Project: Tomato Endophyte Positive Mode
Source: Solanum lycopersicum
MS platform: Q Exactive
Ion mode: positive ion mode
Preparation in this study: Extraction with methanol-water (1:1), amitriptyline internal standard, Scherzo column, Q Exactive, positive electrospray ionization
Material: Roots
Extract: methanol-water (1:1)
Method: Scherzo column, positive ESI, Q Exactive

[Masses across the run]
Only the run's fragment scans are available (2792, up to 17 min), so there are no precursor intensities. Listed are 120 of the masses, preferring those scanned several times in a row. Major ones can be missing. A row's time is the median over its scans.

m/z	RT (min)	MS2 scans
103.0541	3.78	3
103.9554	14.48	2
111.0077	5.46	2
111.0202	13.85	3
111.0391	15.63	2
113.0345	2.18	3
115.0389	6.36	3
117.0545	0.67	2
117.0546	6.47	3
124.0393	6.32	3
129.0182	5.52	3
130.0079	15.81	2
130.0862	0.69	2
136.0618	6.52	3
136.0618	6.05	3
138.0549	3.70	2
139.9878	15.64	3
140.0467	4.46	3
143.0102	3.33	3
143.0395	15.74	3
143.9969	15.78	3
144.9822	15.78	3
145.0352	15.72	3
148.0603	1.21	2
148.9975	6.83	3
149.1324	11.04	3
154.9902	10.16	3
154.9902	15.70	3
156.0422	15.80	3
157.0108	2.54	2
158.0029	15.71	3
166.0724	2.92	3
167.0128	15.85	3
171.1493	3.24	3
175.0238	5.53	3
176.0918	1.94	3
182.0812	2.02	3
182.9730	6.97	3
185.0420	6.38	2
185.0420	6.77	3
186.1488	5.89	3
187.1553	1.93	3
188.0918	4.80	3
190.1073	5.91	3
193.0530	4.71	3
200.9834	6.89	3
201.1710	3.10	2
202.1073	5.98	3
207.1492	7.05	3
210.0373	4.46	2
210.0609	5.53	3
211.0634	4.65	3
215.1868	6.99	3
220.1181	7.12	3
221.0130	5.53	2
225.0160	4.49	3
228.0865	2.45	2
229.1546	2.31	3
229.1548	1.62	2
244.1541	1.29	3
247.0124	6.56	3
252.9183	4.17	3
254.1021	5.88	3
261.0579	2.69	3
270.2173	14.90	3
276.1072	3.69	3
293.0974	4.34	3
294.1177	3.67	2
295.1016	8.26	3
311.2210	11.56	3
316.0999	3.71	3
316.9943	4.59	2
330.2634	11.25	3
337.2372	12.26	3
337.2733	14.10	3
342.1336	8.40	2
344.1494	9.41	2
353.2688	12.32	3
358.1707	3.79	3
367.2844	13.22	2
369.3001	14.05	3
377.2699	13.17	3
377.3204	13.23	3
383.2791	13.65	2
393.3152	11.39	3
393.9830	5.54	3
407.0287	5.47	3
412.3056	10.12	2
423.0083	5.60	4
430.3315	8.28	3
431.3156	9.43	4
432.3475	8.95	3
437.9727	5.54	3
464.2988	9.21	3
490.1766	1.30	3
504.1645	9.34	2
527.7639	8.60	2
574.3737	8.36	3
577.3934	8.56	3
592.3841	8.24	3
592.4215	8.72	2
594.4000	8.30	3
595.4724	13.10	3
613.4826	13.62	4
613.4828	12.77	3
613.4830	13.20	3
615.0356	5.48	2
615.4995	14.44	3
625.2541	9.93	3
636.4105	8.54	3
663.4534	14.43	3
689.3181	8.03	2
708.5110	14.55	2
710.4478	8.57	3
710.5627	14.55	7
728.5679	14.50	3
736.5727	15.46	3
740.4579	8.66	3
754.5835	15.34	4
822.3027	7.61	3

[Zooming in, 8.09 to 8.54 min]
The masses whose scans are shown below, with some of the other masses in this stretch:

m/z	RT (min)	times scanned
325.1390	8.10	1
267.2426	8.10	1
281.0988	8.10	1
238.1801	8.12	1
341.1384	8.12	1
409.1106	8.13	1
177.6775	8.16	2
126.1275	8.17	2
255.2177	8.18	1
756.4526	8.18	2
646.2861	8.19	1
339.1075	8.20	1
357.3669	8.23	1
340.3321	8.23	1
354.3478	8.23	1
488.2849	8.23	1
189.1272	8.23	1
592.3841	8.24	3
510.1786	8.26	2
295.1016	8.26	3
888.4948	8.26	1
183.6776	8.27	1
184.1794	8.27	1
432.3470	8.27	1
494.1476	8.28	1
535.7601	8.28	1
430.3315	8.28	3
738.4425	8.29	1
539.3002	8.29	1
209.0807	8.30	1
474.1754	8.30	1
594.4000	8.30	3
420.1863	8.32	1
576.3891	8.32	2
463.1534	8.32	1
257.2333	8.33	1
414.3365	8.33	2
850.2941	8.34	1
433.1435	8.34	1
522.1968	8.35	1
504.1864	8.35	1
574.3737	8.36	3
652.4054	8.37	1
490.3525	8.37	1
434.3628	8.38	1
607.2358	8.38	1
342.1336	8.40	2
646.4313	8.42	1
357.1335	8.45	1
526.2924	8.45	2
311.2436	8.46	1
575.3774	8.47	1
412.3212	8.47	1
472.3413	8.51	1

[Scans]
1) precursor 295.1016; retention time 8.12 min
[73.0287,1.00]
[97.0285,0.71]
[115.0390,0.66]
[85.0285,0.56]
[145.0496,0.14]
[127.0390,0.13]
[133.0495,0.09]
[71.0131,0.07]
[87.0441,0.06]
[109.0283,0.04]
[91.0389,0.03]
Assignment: Composition C11H19O9+; not identified further. (p = 1.00).
Annotated peaks:
145.0496 C6H9O4+
133.0495 C5H9O4+
127.0390 C6H7O3+
115.0390 C5H7O3+
97.0285 C5H5O2+
87.0441 C4H7O2+
85.0285 C4H5O2+
73.0287 C3H5O2+
71.0131 C3H3O2+

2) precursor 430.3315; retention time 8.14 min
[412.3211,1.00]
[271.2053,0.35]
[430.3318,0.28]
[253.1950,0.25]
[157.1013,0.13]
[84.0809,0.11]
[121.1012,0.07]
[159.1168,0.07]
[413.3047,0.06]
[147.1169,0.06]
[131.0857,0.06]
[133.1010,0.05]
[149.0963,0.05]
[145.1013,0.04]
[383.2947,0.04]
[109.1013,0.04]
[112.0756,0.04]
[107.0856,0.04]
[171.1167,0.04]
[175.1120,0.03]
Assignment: Ion C27H44NO3+, likely [M+H]+ of C27H43NO3; structure open. (p = 0.99). Class: Steroids and steroid derivatives.
Annotated peaks:
430.3318 C27H44NO3+ (precursor)
413.3047 C27H41O3+ (NH3 lost)
412.3211 C27H42NO2+ (H2O lost)
383.2947 C26H39O2+ (CH5NO lost)
271.2053 C19H27O+
253.1950 C19H25+
159.1168 C12H15+
157.1013 C12H13+
149.0963 C10H13O+
147.1169 C11H15+
145.1013 C11H13+
133.1010 C10H13+
131.0857 C10H11+
121.1012 C9H13+
109.1013 C8H13+
84.0809 C5H10N+

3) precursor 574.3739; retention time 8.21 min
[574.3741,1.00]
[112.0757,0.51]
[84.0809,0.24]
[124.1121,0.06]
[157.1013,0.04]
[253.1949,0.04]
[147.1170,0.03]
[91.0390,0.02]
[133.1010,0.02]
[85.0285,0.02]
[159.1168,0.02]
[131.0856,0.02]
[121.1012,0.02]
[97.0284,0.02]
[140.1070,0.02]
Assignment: Composition C33H52NO7+; not identified further. (p = 0.93).
Annotated peaks:
574.3741 C33H52NO7+ (precursor)
253.1949 C19H25+
159.1168 C12H15+
157.1013 C12H13+
147.1170 C11H15+
133.1010 C10H13+
131.0856 C10H11+
124.1121 C8H14N+
112.0757 C6H10NO+
91.0390 C3H7O3+
85.0285 C4H5O2+
84.0809 C5H10N+

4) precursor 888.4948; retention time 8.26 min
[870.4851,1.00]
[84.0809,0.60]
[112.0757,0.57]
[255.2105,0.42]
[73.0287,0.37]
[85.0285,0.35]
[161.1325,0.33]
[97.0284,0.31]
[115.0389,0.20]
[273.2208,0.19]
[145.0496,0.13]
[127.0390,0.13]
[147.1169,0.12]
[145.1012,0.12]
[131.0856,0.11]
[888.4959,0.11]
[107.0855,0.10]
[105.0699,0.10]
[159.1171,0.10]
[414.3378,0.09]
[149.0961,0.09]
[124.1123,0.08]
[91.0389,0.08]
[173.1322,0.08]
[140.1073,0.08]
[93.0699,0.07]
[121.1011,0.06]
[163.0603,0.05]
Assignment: Ion C44H74NO17+, likely [M+H]+ of C44H73NO17; structure open. (p = 0.99). Class: Steroids and steroid derivatives.
Annotated peaks:
888.4959 C44H74NO17+ (precursor)
870.4851 C44H72NO16+ (H2O lost)
414.3378 C27H44NO2+
273.2208 C19H29O+
255.2105 C19H27+
173.1322 C13H17+
163.0603 C6H11O5+
161.1325 C12H17+
159.1171 C12H15+
149.0961 C10H13O+
147.1169 C11H15+
145.1012 C11H13+
145.0496 C6H9O4+
140.1073 C8H14NO+
131.0856 C10H11+
127.0390 C6H7O3+
124.1123 C8H14N+
121.1011 C9H13+
115.0389 C5H7O3+
112.0757 C6H10NO+
107.0855 C8H11+
105.0699 C8H9+
97.0284 C5H5O2+
93.0699 C7H9+
91.0389 C3H7O3+
85.0285 C4H5O2+
84.0809 C5H10N+
73.0287 C3H5O2+

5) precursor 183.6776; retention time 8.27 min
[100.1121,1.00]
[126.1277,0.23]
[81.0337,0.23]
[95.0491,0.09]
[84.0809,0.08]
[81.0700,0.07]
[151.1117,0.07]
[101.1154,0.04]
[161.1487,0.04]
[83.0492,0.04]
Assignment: No confident formula. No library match.

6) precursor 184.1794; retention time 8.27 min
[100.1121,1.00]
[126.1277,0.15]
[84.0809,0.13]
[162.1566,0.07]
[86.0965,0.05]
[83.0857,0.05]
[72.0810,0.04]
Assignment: Fragments with one fitting formula: 126.1277 C8H16N+, 100.1121 C6H14N+, 84.0809 C5H10N+. No confident formula. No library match.

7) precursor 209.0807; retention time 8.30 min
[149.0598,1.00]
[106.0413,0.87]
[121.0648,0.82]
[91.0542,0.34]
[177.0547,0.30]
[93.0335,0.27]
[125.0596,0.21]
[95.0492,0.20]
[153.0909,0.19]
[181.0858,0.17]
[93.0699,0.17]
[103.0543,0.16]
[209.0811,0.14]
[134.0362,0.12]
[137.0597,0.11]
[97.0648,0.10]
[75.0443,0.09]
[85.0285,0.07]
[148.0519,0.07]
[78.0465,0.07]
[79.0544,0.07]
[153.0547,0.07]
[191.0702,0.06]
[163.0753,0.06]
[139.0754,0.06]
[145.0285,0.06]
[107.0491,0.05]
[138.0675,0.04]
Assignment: Composition C11H13O4+; not identified further. (p = 1.00).
Annotated peaks:
209.0811 C11H13O4+ (precursor)
191.0702 C11H11O3+ (H2O lost)
181.0858 C10H13O3+ (CO lost)
177.0547 C10H9O3+ (CH4O lost)
163.0753 C10H11O2+ (CH2O2 lost)
153.0909 C9H13O2+ (C2O2 lost)
153.0547 C8H9O3+ (C3H4O lost)
149.0598 C9H9O2+ (C2H4O2 lost)
145.0285 C9H5O2+
139.0754 C8H11O2+ (C3H2O2 lost)
137.0597 C8H9O2+ (C3H4O2 lost)
134.0362 C8H6O2+•
125.0596 C7H9O2+ (C4H4O2 lost)
121.0648 C8H9O+ (C3H4O3 lost)
107.0491 C7H7O+
106.0413 C7H6O+•
103.0543 C8H7+
97.0648 C6H9O+
95.0492 C6H7O+
93.0699 C7H9+
93.0335 C6H5O+
91.0542 C7H7+
85.0285 C4H5O2+
79.0544 C6H7+
75.0443 C3H7O2+

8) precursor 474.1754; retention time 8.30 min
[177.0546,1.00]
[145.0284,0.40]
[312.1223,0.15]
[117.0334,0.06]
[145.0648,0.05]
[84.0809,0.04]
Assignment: Tentative composition C24H28NO9+. (p = 0.88).
Annotated peaks:
312.1223 C18H18NO4+
177.0546 C10H9O3+
145.0648 C10H9O+
145.0284 C9H5O2+
117.0334 C8H5O+

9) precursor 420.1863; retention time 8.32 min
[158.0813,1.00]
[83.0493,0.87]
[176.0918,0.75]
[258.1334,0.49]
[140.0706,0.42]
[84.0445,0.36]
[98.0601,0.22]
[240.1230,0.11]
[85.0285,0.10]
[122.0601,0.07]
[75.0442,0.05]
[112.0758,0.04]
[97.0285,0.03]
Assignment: Composition C18H30NO10+; not identified further. (p = 1.00).
Annotated peaks:
258.1334 C12H20NO5+
240.1230 C12H18NO4+
176.0918 C7H14NO4+
158.0813 C7H12NO3+
140.0706 C7H10NO2+
122.0601 C7H8NO+
98.0601 C5H8NO+
85.0285 C4H5O2+
84.0445 C4H6NO+
83.0493 C5H7O+
75.0442 C3H7O2+

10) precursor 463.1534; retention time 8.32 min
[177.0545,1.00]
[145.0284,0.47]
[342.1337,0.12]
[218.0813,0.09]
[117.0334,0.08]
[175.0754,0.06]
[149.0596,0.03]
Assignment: Ion C22H27N2O7S+, likely [M+H]+ of C22H26N2O7S; structure open. (p = 0.93). Class: Carboxylic acids and derivatives.
Annotated peaks:
342.1337 C19H20NO5+
218.0813 C12H12NO3+
177.0545 C10H9O3+
175.0754 C11H11O2+
145.0284 C9H5O2+
117.0334 C8H5O+
Candidates for C22H26N2O7S [M+H]+, with the chance of each:
COc1cc(C=CC(=O)NCC(SCC(N)C(=O)O)c2ccc(O)c(OC)c2)ccc1O (in silico) 0.14
not listed 0.86

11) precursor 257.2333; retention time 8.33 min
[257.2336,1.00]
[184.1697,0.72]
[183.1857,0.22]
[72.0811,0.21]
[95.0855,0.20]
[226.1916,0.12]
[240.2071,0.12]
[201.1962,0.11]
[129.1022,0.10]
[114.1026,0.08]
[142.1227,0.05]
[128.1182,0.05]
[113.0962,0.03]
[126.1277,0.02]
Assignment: Ion C13H29N4O+, likely [M+H]+ of C13H28N4O; structure open. (p = 0.83).
Annotated peaks:
257.2336 C13H29N4O+ (precursor)
240.2071 C13H26N3O+ (NH3 lost)
226.1916 C12H24N3O+ (CH5N lost)
201.1962 C11H25N2O+ (C2H4N2 lost)
184.1697 C11H22NO+ (C2H7N3 lost)
183.1857 C11H23N2+ (C2H6N2O lost)
142.1227 C8H16NO+
129.1022 C6H13N2O+
128.1182 C6H14N3+
114.1026 C5H12N3+
113.0962 C7H13O+
95.0855 C7H11+
72.0811 C4H10N+

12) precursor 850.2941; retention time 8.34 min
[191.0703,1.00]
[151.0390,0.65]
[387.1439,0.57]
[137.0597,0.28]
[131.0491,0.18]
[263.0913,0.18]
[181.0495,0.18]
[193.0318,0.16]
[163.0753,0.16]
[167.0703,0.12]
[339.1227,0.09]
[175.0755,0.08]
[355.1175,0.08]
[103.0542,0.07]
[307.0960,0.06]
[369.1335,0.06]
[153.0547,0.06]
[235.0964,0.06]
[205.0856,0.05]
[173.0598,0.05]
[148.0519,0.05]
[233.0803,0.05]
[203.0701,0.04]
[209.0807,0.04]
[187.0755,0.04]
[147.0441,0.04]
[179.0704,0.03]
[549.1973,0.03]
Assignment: Fragments with one fitting formula: 153.0547 C8H9O3+, 103.0542 C8H7+. No confident formula. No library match.

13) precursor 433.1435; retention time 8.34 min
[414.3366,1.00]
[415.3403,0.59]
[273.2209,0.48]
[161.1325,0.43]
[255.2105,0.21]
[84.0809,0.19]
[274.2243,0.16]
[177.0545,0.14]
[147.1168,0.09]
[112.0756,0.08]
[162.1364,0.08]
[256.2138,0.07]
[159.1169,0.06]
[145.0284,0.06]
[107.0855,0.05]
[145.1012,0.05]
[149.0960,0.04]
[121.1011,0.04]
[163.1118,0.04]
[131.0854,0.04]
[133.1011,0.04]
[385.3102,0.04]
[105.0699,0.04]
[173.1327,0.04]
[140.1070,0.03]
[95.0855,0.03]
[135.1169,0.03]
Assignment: Fragments with one fitting formula: 161.1325 C12H17+, 159.1169 C12H15+, 147.1168 C11H15+, 112.0756 C6H10NO+, 84.0809 C5H10N+. Commonly read as 84.0809 (lysine or pipecolate immonium), though other structures fit. No confident formula. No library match.

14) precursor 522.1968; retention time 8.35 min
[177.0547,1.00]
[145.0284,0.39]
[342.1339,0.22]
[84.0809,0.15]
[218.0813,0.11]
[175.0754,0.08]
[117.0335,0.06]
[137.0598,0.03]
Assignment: Ion C25H32NO11+, likely [M+H]+ of C25H31NO11; structure open. (p = 0.95).
Annotated peaks:
342.1339 C19H20NO5+
218.0813 C12H12NO3+
177.0547 C10H9O3+
175.0754 C11H11O2+
145.0284 C9H5O2+
117.0335 C8H5O+
84.0809 C5H10N+
Candidates for C25H31NO11 [M+H]+, with the chance of each:
COc1cc(C=CC(=O)NCC(OC2OC(CO)C(O)C(O)C2O)c2ccc(O)c(OC)c2)ccc1O (in silico) 0.12
not listed 0.88

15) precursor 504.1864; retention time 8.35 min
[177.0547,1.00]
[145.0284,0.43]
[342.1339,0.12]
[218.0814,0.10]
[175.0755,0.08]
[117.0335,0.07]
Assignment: Tentative composition C25H30NO10+. (p = 0.89).
Annotated peaks:
342.1339 C19H20NO5+
218.0814 C12H12NO3+
177.0547 C10H9O3+
175.0755 C11H11O2+
145.0284 C9H5O2+
117.0335 C8H5O+

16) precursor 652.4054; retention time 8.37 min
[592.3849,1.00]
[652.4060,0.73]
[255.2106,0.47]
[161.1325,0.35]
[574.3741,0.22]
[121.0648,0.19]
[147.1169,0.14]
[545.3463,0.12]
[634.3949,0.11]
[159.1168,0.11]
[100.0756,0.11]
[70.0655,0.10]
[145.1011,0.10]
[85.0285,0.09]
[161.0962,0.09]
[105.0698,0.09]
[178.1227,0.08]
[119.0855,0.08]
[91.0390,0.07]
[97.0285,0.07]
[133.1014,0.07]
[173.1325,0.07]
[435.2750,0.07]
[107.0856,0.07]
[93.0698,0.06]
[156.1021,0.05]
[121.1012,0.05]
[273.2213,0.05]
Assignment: Ion C35H58NO10+, likely [M+H]+ of C35H57NO10; structure open. (p = 0.94). Class: Steroids and steroid derivatives.
Annotated peaks:
652.4060 C35H58NO10+ (precursor)
634.3949 C35H56NO9+ (H2O lost)
592.3849 C33H54NO8+ (C2H4O2 lost)
574.3741 C33H52NO7+ (C2H6O3 lost)
545.3463 C32H49O7+
435.2750 C25H39O6+
273.2213 C19H29O+
255.2106 C19H27+
178.1227 C11H16NO+
173.1325 C13H17+
161.1325 C12H17+
161.0962 C11H13O+
159.1168 C12H15+
156.1021 C8H14NO2+
147.1169 C11H15+
145.1011 C11H13+
133.1014 C10H13+
121.1012 C9H13+
121.0648 C8H9O+
119.0855 C9H11+
107.0856 C8H11+
105.0698 C8H9+
100.0756 C5H10NO+
97.0285 C5H5O2+
93.0698 C7H9+
91.0390 C3H7O3+
85.0285 C4H5O2+
70.0655 C4H8N+
Candidates for C35H57NO10 [M+H]+, with the chance of each:
CC(=O)OC1CC(CO)CNC12OC1CC3C4CCC5CC(OC6OC(CO)C(O)C(O)C6O)CCC5(C)C4CCC3(C)C1C2C (in silico) 0.11
not listed 0.89

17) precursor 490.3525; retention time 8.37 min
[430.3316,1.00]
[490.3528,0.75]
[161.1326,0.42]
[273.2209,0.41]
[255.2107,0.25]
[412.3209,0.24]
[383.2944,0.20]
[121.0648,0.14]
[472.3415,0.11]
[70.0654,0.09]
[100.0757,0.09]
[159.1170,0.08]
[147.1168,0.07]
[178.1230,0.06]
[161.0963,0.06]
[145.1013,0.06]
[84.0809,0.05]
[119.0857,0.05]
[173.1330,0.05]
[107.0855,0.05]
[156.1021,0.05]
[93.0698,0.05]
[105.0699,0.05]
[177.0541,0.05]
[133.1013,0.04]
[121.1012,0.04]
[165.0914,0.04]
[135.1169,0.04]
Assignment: Composition C29H48NO5+; not identified further. (p = 1.00). Class: Steroids and steroid derivatives.
Annotated peaks:
490.3528 C29H48NO5+ (precursor)
472.3415 C29H46NO4+ (H2O lost)
430.3316 C27H44NO3+ (C2H4O2 lost)
412.3209 C27H42NO2+ (C2H6O3 lost)
383.2944 C26H39O2+
273.2209 C19H29O+
255.2107 C19H27+
178.1230 C11H16NO+
177.0541 C10H9O3+
173.1330 C13H17+
161.1326 C12H17+
161.0963 C11H13O+
159.1170 C12H15+
156.1021 C8H14NO2+
147.1168 C11H15+
145.1013 C11H13+
133.1013 C10H13+
121.1012 C9H13+
121.0648 C8H9O+
119.0857 C9H11+
107.0855 C8H11+
105.0699 C8H9+
100.0757 C5H10NO+
93.0698 C7H9+
84.0809 C5H10N+
70.0654 C4H8N+

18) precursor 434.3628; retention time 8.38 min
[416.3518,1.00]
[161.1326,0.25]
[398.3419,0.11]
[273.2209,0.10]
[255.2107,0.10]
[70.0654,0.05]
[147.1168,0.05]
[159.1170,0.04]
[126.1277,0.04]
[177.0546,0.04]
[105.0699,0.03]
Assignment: Ion C27H48NO3+, likely [M+H]+ of C27H47NO3; structure open. (p = 0.98). Class: Steroids and steroid derivatives.
Annotated peaks:
416.3518 C27H46NO2+ (H2O lost)
398.3419 C27H44NO+ (2 H2O lost)
273.2209 C19H29O+
161.1326 C12H17+
159.1170 C12H15+
147.1168 C11H15+
126.1277 C8H16N+
70.0654 C4H8N+

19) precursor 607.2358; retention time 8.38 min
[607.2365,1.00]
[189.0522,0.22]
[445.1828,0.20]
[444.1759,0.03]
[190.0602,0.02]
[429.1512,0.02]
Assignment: Ion C28H40NaO13+, likely [M+Na]+ of C28H40O13; structure open. (p = 0.97). Class: Lignan glycosides.
Annotated peaks:
607.2365 C28H40NaO13+ (precursor)
445.1828 C22H30NaO8+
444.1759 C22H29NaO8+•
429.1512 C21H26NaO8+
190.0602 C9H11NaO3+•
189.0522 C9H10NaO3+
Candidates for C28H40O13 [M+Na]+, with the chance of each:
COc1cc(CC(CO)C(CO)Cc2cc(OC)c(OC3OC(CO)C(O)C(O)C3O)c(OC)c2)cc(OC)c1O 0.45
COCC(Cc1cc(OC)c(O)c(OC)c1)C(COC1OC(CO)C(O)C(O)C1O)Cc1cc(O)c(O)c(OC)c1 0.04
COc1cc(CC(CO)C(COC2OC(CO)C(O)C(O)C2O)Cc2cc(OC)c(O)c(OC)c2)cc(OC)c1O 0.03
not listed 0.48

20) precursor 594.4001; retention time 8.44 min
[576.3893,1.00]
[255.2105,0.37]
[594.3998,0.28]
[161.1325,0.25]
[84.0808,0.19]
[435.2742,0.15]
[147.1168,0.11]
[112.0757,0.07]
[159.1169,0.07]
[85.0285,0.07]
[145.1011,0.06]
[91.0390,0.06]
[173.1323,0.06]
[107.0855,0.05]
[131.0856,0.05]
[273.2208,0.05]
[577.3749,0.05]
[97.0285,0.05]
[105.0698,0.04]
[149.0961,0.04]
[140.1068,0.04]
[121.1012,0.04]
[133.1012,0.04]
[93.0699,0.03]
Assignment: Ion C33H56NO8+, likely [M+H]+ of C33H55NO8; structure open. (p = 0.97). Class: Steroids and steroid derivatives.
Annotated peaks:
594.3998 C33H56NO8+ (precursor)
577.3749 C33H53O8+ (NH3 lost)
576.3893 C33H54NO7+ (H2O lost)
435.2742 C25H39O6+
273.2208 C19H29O+
255.2105 C19H27+
173.1323 C13H17+
161.1325 C12H17+
159.1169 C12H15+
149.0961 C10H13O+
147.1168 C11H15+
145.1011 C11H13+
140.1068 C8H14NO+
131.0856 C10H11+
112.0757 C6H10NO+
107.0855 C8H11+
105.0698 C8H9+
97.0285 C5H5O2+
91.0390 C3H7O3+
85.0285 C4H5O2+
84.0808 C5H10N+
Candidates for C33H55NO8 [M+H]+, with the chance of each:
CC1CNC2(OC3CC4C5CCC6CC(OC7OC(CO)C(O)C(O)C7O)CCC6(C)C5CCC4(C)C3C2C)C(O)C1 (in silico) 0.12
not listed 0.88

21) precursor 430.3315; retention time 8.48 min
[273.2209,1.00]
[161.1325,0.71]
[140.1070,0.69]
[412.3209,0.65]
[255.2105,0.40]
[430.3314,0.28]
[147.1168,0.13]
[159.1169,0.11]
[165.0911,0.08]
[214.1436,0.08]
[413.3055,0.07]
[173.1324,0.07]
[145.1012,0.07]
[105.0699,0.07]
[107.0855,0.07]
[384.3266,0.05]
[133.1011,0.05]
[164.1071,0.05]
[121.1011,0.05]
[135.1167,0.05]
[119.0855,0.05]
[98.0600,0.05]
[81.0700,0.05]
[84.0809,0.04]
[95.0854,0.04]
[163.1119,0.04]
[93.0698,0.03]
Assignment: Composition C27H44NO3+; not identified further. (p = 1.00).
Annotated peaks:
430.3314 C27H44NO3+ (precursor)
413.3055 C27H41O3+ (NH3 lost)
412.3209 C27H42NO2+ (H2O lost)
384.3266 C26H42NO+ (CH2O2 lost)
273.2209 C19H29O+
255.2105 C19H27+
214.1436 C11H20NO3+
173.1324 C13H17+
165.0911 C10H13O2+
164.1071 C10H14NO+
161.1325 C12H17+
159.1169 C12H15+
147.1168 C11H15+
145.1012 C11H13+
140.1070 C8H14NO+
135.1167 C10H15+
133.1011 C10H13+
121.1011 C9H13+
119.0855 C9H11+
107.0855 C8H11+
105.0699 C8H9+
98.0600 C5H8NO+
95.0854 C7H11+
84.0809 C5H10N+
81.0700 C6H9+

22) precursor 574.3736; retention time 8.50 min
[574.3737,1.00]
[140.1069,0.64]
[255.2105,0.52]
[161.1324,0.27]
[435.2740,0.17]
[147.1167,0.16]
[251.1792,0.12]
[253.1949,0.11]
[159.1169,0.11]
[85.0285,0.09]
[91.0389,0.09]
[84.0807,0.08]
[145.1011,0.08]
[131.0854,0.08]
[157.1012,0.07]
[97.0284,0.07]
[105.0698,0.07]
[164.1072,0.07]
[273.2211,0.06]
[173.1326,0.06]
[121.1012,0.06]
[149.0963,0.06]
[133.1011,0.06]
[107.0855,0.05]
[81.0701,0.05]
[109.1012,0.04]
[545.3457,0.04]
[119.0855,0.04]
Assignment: Composition C33H52NO7+; not identified further. (p = 0.96). Class: Steroids and steroid derivatives.
Annotated peaks:
574.3737 C33H52NO7+ (precursor)
545.3457 C32H49O7+ (CH3N lost)
435.2740 C25H39O6+
273.2211 C19H29O+
255.2105 C19H27+
253.1949 C19H25+
251.1792 C19H23+
173.1326 C13H17+
164.1072 C10H14NO+
161.1324 C12H17+
159.1169 C12H15+
157.1012 C12H13+
149.0963 C10H13O+
147.1167 C11H15+
145.1011 C11H13+
140.1069 C8H14NO+
133.1011 C10H13+
131.0854 C10H11+
121.1012 C9H13+
119.0855 C9H11+
109.1012 C8H13+
107.0855 C8H11+
105.0698 C8H9+
97.0284 C5H5O2+
91.0389 C3H7O3+
85.0285 C4H5O2+
84.0807 C5H10N+
81.0701 C6H9+

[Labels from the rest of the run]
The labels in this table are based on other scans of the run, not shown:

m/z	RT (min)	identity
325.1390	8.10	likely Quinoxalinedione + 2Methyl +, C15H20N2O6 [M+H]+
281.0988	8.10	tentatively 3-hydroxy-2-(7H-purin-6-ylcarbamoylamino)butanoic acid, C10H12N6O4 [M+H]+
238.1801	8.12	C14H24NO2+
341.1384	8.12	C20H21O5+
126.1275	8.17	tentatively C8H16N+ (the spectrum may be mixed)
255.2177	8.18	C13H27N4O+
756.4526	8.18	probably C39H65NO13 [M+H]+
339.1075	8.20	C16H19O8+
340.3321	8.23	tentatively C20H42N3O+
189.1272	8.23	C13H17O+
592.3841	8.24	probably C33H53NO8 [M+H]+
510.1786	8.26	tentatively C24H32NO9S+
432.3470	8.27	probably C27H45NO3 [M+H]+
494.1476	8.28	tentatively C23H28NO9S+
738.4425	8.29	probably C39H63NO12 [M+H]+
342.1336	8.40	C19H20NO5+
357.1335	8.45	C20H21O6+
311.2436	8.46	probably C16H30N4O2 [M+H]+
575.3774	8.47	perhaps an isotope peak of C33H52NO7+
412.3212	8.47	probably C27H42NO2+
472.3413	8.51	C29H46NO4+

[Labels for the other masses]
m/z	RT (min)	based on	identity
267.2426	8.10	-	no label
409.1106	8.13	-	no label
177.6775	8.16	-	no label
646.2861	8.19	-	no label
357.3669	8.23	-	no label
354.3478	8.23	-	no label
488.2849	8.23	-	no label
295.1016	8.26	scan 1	C11H19O9+
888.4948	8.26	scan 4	probably C44H73NO17 [M+H]+
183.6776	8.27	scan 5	no label
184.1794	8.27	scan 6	no label
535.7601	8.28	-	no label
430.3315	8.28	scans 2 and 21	probably C27H43NO3 [M+H]+
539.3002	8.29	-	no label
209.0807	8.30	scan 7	C11H13O4+
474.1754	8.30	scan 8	tentatively C24H28NO9+
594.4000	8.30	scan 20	probably C33H55NO8 [M+H]+
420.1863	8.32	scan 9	C18H30NO10+
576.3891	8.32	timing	probably [M+H-H2O]+ of the molecule that gives 594.4000 (C33H55NO8)
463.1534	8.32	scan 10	probably C22H26N2O7S [M+H]+
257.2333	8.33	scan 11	probably C13H28N4O [M+H]+
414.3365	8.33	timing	probably [M+H-H2O]+ of the molecule that gives 432.3470 (C27H45NO3)
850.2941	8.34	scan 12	no label
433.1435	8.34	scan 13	no label
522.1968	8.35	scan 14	probably C25H31NO11 [M+H]+
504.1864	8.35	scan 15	tentatively C25H30NO10+
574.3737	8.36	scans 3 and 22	C33H52NO7+
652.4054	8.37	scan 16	probably C35H57NO10 [M+H]+
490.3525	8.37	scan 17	C29H48NO5+
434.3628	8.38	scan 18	probably C27H47NO3 [M+H]+
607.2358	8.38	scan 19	probably C28H40O13 [M+Na]+
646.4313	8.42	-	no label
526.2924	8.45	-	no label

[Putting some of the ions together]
- At 8.27 min, 2 masses probably come from one molecule, C27H45NO3: 432.3470 [M+H]+ and 414.3365 [M+H-H2O]+.
- At 8.30 min, 2 masses probably come from one molecule, C33H55NO8: 594.4000 [M+H]+ and 576.3891 [M+H-H2O]+.